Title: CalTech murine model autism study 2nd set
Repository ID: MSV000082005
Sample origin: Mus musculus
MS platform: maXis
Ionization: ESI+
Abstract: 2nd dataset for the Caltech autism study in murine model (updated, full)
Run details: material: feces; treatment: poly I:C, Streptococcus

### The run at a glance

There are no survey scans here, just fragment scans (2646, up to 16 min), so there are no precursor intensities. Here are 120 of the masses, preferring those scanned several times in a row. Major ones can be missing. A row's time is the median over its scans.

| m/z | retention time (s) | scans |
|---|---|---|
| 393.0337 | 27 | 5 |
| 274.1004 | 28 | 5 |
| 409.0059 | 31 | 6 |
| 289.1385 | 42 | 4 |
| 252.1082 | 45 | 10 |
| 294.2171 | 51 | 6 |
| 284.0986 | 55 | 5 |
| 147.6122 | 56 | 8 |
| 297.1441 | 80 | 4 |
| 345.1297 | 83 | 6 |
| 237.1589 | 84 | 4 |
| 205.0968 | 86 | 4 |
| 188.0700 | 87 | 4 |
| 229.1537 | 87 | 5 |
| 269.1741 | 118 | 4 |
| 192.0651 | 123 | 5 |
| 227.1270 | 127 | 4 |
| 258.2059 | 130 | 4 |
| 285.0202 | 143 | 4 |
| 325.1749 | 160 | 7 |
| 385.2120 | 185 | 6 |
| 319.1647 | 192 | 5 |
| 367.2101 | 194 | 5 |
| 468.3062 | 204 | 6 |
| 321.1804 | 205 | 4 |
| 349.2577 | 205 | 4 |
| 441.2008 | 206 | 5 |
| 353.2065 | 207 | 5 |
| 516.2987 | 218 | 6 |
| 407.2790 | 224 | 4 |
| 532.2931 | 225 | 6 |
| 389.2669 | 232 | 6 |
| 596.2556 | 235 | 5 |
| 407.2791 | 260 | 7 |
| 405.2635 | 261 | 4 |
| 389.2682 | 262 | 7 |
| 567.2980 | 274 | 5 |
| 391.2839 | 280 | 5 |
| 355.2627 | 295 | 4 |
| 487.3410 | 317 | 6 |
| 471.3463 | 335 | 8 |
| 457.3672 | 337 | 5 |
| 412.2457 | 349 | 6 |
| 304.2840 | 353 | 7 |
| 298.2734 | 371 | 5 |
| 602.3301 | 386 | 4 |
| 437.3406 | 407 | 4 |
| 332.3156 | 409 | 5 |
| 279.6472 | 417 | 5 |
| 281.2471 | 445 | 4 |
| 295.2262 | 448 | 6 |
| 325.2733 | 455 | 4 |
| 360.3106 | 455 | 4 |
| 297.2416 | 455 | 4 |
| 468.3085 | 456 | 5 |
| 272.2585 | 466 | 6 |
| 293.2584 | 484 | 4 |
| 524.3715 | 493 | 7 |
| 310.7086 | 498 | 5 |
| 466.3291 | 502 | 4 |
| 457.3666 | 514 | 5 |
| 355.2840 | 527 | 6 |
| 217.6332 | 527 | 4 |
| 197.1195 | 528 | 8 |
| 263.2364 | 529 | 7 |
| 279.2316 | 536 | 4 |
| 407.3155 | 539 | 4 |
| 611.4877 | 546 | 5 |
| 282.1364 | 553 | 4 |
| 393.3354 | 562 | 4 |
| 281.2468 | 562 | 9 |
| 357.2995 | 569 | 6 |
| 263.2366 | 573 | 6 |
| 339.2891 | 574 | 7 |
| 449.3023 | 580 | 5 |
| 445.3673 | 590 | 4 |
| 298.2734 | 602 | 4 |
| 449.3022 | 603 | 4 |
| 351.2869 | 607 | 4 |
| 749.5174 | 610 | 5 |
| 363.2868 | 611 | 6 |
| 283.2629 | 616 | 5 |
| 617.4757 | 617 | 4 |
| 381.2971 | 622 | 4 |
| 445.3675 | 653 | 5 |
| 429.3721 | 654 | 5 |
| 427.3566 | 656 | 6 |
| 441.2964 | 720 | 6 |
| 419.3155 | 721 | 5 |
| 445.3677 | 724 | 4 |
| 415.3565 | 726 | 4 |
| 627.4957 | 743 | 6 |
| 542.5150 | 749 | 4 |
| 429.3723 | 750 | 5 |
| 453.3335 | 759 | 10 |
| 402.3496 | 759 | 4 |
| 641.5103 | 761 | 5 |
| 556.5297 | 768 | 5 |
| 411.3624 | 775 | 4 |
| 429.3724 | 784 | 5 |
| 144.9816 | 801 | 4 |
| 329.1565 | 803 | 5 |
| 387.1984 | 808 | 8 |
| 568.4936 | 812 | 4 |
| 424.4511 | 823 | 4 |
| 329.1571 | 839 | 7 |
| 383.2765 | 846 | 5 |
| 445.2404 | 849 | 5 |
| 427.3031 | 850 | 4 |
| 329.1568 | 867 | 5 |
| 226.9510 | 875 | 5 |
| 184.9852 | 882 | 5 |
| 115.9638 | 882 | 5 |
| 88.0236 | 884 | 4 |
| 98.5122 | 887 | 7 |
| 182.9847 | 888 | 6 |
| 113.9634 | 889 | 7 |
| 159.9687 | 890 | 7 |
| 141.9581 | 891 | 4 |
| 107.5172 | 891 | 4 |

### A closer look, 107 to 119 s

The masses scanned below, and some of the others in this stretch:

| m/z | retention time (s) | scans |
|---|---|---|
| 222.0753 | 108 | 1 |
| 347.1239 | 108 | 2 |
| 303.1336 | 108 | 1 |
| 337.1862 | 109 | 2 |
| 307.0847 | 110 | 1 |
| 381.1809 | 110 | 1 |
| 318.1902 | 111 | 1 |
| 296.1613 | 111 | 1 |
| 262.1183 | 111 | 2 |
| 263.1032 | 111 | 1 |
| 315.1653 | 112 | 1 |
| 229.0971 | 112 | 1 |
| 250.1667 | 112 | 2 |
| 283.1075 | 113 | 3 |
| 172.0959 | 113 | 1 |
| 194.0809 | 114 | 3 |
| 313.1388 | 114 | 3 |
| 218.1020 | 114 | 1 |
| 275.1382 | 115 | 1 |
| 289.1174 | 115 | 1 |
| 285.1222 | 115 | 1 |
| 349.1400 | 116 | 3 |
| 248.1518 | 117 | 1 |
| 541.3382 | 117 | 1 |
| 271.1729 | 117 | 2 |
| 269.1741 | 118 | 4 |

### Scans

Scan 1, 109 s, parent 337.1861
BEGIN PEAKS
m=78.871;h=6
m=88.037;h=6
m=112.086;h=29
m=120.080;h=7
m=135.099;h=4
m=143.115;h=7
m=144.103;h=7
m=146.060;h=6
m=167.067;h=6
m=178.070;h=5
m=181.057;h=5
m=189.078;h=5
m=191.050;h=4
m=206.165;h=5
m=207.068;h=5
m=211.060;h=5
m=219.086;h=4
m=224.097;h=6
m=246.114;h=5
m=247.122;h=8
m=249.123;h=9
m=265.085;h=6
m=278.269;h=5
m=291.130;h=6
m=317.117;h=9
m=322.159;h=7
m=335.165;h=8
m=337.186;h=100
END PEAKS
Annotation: By mass alone: 120.080 C8H10N+, 112.086 C5H10N3+. Often a marker: 120.080 (phenylalanine immonium); isomers are possible.

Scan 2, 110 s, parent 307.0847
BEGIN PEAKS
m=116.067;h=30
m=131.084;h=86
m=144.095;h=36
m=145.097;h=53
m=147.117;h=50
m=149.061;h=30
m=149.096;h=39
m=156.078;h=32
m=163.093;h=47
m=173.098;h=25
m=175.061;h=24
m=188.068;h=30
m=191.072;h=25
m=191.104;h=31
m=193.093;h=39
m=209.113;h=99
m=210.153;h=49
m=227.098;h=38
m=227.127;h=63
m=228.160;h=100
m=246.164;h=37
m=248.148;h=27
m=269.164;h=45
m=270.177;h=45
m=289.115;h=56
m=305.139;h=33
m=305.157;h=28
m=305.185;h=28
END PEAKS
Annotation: Precursor loses SO3 to 227.127. By mass alone: 149.096 C10H13O+, 147.117 C11H15+.

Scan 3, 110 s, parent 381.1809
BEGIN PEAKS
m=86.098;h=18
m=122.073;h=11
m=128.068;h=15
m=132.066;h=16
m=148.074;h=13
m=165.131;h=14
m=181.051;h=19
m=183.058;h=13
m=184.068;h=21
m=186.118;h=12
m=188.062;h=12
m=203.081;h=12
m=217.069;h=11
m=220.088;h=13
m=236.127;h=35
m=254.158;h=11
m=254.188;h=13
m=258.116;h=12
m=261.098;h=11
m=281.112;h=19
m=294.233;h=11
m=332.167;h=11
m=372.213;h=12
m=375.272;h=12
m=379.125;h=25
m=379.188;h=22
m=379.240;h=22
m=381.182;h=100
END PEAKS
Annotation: Best ion formula, uncertain: C22H25N2O4+.

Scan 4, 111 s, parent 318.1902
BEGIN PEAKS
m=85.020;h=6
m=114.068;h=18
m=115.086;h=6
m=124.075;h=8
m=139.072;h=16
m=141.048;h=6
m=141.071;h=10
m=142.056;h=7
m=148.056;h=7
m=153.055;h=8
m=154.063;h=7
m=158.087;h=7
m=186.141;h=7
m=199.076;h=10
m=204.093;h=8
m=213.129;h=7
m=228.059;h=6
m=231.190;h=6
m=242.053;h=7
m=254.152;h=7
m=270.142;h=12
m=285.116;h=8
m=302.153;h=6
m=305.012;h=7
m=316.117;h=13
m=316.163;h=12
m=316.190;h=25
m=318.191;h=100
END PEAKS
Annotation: By mass alone: 124.075 C7H10NO+, 115.086 C5H11N2O+.

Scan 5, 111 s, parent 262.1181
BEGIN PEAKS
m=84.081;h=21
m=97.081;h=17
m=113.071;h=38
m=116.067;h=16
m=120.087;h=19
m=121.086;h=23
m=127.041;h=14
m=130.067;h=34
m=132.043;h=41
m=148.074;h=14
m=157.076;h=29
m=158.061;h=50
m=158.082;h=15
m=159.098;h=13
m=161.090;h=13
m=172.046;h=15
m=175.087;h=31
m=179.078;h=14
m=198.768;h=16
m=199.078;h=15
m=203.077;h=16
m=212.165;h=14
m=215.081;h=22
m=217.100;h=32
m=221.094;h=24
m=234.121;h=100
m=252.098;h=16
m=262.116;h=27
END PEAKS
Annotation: Best ion formula, uncertain: C13H16N3O3+.

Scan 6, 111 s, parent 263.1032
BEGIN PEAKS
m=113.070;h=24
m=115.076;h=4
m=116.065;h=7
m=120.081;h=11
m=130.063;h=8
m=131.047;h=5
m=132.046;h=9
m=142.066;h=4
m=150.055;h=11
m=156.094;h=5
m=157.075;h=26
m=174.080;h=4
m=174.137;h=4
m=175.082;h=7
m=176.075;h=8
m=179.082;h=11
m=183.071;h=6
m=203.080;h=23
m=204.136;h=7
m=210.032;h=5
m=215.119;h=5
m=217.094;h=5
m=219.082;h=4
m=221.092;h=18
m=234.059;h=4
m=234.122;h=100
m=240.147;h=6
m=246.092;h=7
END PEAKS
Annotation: Precursor loses C2H2O to 221.092. By mass alone: 157.075 C10H9N2+, 120.081 C8H10N+, 113.070 C5H9N2O+.

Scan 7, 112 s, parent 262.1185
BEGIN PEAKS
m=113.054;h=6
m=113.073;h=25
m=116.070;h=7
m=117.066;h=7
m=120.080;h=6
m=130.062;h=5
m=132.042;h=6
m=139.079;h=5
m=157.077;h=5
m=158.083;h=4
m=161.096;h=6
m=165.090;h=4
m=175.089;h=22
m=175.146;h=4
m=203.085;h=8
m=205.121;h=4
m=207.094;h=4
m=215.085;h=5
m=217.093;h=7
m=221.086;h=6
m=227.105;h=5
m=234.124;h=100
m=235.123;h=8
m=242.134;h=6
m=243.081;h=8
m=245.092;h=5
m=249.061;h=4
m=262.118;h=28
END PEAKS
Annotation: C13H16N3O3+; most likely C13H15N3O3 as [M+H]+. No structure assigned.
Chance of each structure for C13H15N3O3 [M+H]+:
- Imazapyr, CC(C)C1(C)NC(c2ncccc2C(=O)O)=NC1=O, p=0.34
- not listed, p=0.66
Peak formulas, by exact mass:
- 116.070 C5H10NO2+ (C8H6N2O lost)
- 117.066 C4H9N2O2+ (C9H7NO lost)
- 120.080 C8H10N+ (C5H6N2O3 lost)
- 161.096 C11H13O+ (C2H3N3O2 lost)
- 165.090 C10H13O2+ (C3H3N3O lost)
- 234.124 C12H16N3O2+ (CO lost)
- 245.092 C13H13N2O3+ (NH3 lost)
- 262.118 C13H16N3O3+ (precursor)

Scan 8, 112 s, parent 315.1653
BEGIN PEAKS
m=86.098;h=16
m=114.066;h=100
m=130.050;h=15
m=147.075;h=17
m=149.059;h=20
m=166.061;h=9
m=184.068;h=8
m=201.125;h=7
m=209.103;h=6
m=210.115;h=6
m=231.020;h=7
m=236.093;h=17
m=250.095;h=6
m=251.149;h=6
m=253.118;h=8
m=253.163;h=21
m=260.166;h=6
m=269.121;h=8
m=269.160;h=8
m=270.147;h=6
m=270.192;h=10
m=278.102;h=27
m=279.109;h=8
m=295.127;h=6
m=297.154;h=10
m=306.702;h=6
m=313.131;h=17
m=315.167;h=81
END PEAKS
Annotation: Precursor loses H2O to 297.154. By mass alone: 130.050 C5H8NO3+, 114.066 C4H8N3O+. Candidate ion formulas, none certain: C13H23N4O5+, score 0.36.

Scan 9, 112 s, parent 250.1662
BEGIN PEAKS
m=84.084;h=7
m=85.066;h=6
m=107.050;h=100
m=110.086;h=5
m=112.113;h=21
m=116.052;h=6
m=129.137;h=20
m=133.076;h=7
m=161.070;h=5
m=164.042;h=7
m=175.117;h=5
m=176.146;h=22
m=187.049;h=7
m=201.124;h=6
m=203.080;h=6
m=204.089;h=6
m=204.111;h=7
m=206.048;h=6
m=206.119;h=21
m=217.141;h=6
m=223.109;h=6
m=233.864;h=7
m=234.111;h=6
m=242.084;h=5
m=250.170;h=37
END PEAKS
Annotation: By mass alone: 133.076 C8H9N2+.

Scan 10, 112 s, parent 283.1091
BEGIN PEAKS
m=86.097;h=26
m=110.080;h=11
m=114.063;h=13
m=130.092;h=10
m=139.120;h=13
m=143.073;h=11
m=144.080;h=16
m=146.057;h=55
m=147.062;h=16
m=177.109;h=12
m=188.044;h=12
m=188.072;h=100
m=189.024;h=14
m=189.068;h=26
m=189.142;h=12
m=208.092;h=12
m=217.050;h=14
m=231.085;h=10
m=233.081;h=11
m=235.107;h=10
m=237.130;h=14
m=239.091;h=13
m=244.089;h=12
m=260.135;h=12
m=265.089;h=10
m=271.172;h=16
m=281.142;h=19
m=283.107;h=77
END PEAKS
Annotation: Precursor loses CH4S to 235.107. By mass alone: 144.080 C10H10N+, 86.097 C5H12N+. Often a marker: 86.097 (leucine or isoleucine immonium); isomers are possible.

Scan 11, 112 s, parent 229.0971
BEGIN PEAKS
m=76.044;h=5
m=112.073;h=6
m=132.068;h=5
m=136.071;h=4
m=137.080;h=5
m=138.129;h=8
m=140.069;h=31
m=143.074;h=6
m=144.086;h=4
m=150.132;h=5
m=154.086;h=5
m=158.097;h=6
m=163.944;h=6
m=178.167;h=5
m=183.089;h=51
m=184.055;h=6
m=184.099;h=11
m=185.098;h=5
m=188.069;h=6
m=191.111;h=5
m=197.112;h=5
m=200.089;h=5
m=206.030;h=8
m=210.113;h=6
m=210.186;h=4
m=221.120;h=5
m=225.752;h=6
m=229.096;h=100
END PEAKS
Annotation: Best ion formula, uncertain: C13H13N2O2+.

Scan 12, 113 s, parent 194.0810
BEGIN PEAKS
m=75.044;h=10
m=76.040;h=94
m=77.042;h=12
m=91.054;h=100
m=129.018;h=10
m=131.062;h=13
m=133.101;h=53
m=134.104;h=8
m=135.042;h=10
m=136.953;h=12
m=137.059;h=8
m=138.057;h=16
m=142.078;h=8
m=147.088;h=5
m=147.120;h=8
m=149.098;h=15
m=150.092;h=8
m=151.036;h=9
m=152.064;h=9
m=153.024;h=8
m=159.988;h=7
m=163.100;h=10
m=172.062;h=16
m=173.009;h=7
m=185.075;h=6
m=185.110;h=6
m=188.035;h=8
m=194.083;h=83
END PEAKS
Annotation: By mass alone: 150.092 C9H12NO+, 91.054 C7H7+, 76.040 C2H6NO2+, 75.044 C3H7O2+. Often a marker: 91.054 (benzyl or tropylium); isomers are possible.

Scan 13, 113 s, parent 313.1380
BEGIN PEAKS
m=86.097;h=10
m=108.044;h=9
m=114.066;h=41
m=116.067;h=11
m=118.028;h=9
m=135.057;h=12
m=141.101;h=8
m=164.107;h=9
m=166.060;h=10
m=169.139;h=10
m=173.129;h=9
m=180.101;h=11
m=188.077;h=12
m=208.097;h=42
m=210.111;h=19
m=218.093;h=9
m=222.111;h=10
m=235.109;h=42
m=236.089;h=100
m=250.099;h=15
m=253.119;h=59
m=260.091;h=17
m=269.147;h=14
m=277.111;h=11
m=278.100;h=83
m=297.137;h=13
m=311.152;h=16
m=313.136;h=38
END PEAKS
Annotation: Best ion formula, uncertain: C14H21N2O6+. A better scan would help confirm this.

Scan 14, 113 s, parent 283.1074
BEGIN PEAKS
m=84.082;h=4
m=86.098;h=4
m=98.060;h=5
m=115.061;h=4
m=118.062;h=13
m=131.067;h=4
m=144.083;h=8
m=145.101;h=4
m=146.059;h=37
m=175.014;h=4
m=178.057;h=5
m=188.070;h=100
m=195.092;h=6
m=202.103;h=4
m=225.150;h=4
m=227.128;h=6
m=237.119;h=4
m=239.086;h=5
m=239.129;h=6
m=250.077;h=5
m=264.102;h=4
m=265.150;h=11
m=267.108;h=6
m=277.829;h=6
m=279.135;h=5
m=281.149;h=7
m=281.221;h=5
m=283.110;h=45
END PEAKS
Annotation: C16H15N2O3+; most likely C16H14N2O3 as [M+H]+. No structure assigned. Likely class: Indoles and derivatives.
Peak formulas, by exact mass:
- 98.060 C5H8NO+ (C11H7NO2 lost)
- 188.070 C11H10NO2+ (C5H5NO lost)
- 195.092 C13H11N2+ (C3H4O3 lost)
- 283.110 C16H15N2O3+ (precursor)

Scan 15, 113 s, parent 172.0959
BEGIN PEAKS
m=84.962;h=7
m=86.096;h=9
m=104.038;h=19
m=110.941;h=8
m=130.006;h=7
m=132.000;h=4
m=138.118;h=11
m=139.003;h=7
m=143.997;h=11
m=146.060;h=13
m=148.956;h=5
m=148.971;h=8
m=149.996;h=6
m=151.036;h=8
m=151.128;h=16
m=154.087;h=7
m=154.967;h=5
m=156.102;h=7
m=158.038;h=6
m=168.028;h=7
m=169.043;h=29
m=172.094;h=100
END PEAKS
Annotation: Precursor loses C3H2O3 to 86.096. By mass alone: 156.102 C8H14NO2+, 86.096 C5H12N+. Often a marker: 86.096 (leucine or isoleucine immonium); isomers are possible.

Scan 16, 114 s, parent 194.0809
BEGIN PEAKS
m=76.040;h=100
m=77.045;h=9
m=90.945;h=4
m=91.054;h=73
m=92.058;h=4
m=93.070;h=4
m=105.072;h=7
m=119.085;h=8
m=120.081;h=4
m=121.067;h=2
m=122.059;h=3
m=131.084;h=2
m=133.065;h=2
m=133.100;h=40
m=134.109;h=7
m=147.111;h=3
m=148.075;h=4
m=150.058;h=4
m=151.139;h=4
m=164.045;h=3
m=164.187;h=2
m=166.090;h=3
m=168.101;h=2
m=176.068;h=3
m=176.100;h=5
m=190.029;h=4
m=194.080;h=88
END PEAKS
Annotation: [M+H]+ of C10H11NO3; best candidate, uncertain: Phenylacetylglycine, O=C(O)CNC(=O)Cc1ccccc1. A better scan would help confirm this.
Chance of each structure for C10H11NO3 [M+H]+:
- Phenylacetylglycine, O=C(O)CNC(=O)Cc1ccccc1, p=0.56
- N-(2-hydroxyacetyl)-2-phenylacetamide, O=C(CO)NC(=O)Cc1ccccc1, p=0.03
- not listed, p=0.41
Peak formulas, by exact mass:
- 76.040 C2H6NO2+ (C8H6O lost)
- 91.054 C7H7+ (C3H5NO3 lost)
- 93.070 C7H9+ (C3H3NO3 lost)
- 119.085 C9H11+ (CHNO3 lost)
- 194.080 C10H12NO3+ (precursor)

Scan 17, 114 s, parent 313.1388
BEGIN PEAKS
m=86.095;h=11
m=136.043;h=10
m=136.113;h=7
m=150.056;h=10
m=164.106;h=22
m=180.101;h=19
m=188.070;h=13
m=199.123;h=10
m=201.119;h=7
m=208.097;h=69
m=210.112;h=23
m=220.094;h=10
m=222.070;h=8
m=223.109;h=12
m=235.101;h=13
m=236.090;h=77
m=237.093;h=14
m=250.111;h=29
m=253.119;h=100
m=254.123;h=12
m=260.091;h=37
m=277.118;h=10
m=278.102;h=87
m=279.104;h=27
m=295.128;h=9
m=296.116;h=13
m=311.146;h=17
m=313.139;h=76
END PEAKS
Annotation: Best ion formula, uncertain: C14H21N2O6+.
Peak formulas, by exact mass:
- 164.106 C10H14NO+ (C4H7NO5 lost)
- 180.101 C10H14NO2+ (C4H7NO4 lost)
- 188.070 C11H10NO2+
- 199.123 C13H15N2+
- 208.097 C11H14NO3+ (C3H7NO3 lost)
- 210.112 C11H16NO3+ (C3H5NO3 lost)
- 253.119 C12H17N2O4+ (C2H4O2 lost)
- 260.091 C14H14NO4+ (2 H2O + NH3 lost)
- 277.118 C14H17N2O4+ (2 H2O lost)
- 278.102 C14H16NO5+ (H2O + NH3 lost)
- 295.128 C14H19N2O5+ (H2O lost)
- 313.139 C14H21N2O6+ (precursor)

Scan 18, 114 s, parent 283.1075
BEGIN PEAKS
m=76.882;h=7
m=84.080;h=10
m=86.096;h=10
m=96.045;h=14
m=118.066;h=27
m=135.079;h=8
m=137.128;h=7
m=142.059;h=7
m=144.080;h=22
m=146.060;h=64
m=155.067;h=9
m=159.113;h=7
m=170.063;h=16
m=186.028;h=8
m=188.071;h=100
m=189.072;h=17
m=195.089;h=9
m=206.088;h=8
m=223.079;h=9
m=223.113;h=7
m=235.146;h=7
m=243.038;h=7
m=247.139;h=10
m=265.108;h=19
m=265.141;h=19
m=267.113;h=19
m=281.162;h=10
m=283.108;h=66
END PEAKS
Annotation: C16H15N2O3+; most likely C16H14N2O3 as [M+H]+. No structure assigned.
Peak formulas, by exact mass:
- 96.045 C5H6NO+ (C11H9NO2 lost)
- 144.080 C10H10N+ (C6H5NO3 lost)
- 146.060 C9H8NO+ (C7H7NO2 lost)
- 188.071 C11H10NO2+ (C5H5NO lost)
- 283.108 C16H15N2O3+ (precursor)

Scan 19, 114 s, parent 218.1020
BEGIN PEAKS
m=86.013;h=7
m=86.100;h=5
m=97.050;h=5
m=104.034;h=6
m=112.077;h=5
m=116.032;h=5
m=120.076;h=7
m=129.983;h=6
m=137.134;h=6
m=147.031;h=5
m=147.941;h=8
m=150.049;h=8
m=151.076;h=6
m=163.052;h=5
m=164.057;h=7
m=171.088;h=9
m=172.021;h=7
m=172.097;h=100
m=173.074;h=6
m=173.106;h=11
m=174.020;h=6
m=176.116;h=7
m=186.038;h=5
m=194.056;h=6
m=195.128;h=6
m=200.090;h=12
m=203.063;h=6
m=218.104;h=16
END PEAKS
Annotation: Ion formula C9H16NO5+; adduct and structure open. Likely class: Carboxylic acids and derivatives.
Peak formulas, by exact mass:
- 104.034 C3H6NO3+ (C6H10O2 lost)
- 172.097 C8H14NO3+ (CH2O2 lost)
- 218.104 C9H16NO5+ (precursor)

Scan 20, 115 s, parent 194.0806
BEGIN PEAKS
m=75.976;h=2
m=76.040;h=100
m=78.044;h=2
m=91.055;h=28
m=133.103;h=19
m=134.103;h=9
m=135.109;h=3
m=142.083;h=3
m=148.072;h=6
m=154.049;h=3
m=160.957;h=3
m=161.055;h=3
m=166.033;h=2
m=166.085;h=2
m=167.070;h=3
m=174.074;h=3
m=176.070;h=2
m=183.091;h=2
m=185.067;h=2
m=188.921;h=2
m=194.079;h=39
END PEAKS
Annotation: [M+H]+ of C10H11NO3; best candidate, uncertain: Phenylacetylglycine, O=C(O)CNC(=O)Cc1ccccc1.
Chance of each structure for C10H11NO3 [M+H]+:
- Phenylacetylglycine, O=C(O)CNC(=O)Cc1ccccc1, p=0.60
- N-(2-hydroxyacetyl)-2-phenylacetamide, O=C(CO)NC(=O)Cc1ccccc1, p=0.04
- not listed, p=0.36
Peak formulas, by exact mass:
- 76.040 C2H6NO2+ (C8H6O lost)
- 194.079 C10H12NO3+ (precursor)

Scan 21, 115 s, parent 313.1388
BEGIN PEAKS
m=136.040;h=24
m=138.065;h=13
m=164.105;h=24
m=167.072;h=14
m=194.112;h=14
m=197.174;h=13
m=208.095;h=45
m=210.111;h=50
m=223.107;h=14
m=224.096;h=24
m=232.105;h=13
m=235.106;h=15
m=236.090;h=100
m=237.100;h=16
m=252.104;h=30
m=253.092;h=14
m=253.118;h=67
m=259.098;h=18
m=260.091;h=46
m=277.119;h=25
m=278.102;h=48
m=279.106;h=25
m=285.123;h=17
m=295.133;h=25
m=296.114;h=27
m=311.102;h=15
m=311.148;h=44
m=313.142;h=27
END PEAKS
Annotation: Best ion formula, uncertain: C14H21N2O6+. A better scan would help confirm this.

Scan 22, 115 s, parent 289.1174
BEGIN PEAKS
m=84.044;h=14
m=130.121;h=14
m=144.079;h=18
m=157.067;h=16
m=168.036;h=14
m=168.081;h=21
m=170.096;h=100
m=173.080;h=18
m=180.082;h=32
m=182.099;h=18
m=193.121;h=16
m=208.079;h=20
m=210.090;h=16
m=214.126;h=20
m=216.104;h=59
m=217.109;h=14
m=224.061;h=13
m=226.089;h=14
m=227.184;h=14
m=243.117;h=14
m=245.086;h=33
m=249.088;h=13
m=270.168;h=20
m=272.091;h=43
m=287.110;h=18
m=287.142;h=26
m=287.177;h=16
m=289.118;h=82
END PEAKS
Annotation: C15H17N2O4+; most likely C15H16N2O4 as [M+H]+. No structure assigned.

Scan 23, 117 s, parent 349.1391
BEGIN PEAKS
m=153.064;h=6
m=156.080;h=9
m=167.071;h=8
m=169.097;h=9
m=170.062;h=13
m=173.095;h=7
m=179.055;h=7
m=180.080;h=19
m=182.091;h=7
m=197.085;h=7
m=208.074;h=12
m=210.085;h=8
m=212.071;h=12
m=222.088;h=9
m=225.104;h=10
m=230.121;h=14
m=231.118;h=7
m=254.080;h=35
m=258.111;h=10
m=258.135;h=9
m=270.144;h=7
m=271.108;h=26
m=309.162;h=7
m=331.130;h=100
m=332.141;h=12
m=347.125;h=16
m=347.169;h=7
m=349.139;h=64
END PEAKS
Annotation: Best ion formula, uncertain: C17H21N2O6+. This ion alone may not settle the call.

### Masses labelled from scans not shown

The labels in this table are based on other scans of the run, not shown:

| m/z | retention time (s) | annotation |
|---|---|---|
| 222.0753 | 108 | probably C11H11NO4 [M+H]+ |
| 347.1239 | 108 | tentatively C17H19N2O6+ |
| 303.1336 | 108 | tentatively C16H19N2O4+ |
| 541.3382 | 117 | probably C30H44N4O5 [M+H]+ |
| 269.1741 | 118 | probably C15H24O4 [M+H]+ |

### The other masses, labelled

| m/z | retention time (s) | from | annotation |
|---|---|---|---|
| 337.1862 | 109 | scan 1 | unknown |
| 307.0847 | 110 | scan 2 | unknown |
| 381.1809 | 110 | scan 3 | tentatively C22H25N2O4+ |
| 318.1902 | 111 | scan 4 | unknown |
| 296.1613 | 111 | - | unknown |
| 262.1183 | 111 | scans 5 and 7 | probably C13H15N3O3 [M+H]+ |
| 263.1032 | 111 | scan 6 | unknown |
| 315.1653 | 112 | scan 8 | unknown |
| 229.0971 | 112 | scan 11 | tentatively C13H13N2O2+ |
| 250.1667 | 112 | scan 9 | unknown |
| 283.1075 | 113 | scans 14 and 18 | probably C16H14N2O3 [M+H]+ |
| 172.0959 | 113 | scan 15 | unknown |
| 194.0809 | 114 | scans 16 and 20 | tentatively Phenylacetylglycine, C10H11NO3 [M+H]+ |
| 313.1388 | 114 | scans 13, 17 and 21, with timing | tentatively C14H21N2O6+, though it may just be [M+2Na-H]+ of the molecule that gives 269.1741 (C15H24O4) |
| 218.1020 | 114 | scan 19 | C9H16NO5+ |
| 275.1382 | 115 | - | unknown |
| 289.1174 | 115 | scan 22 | probably C15H16N2O4 [M+H]+ |
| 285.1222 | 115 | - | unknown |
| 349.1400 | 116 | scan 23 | tentatively C17H21N2O6+ |
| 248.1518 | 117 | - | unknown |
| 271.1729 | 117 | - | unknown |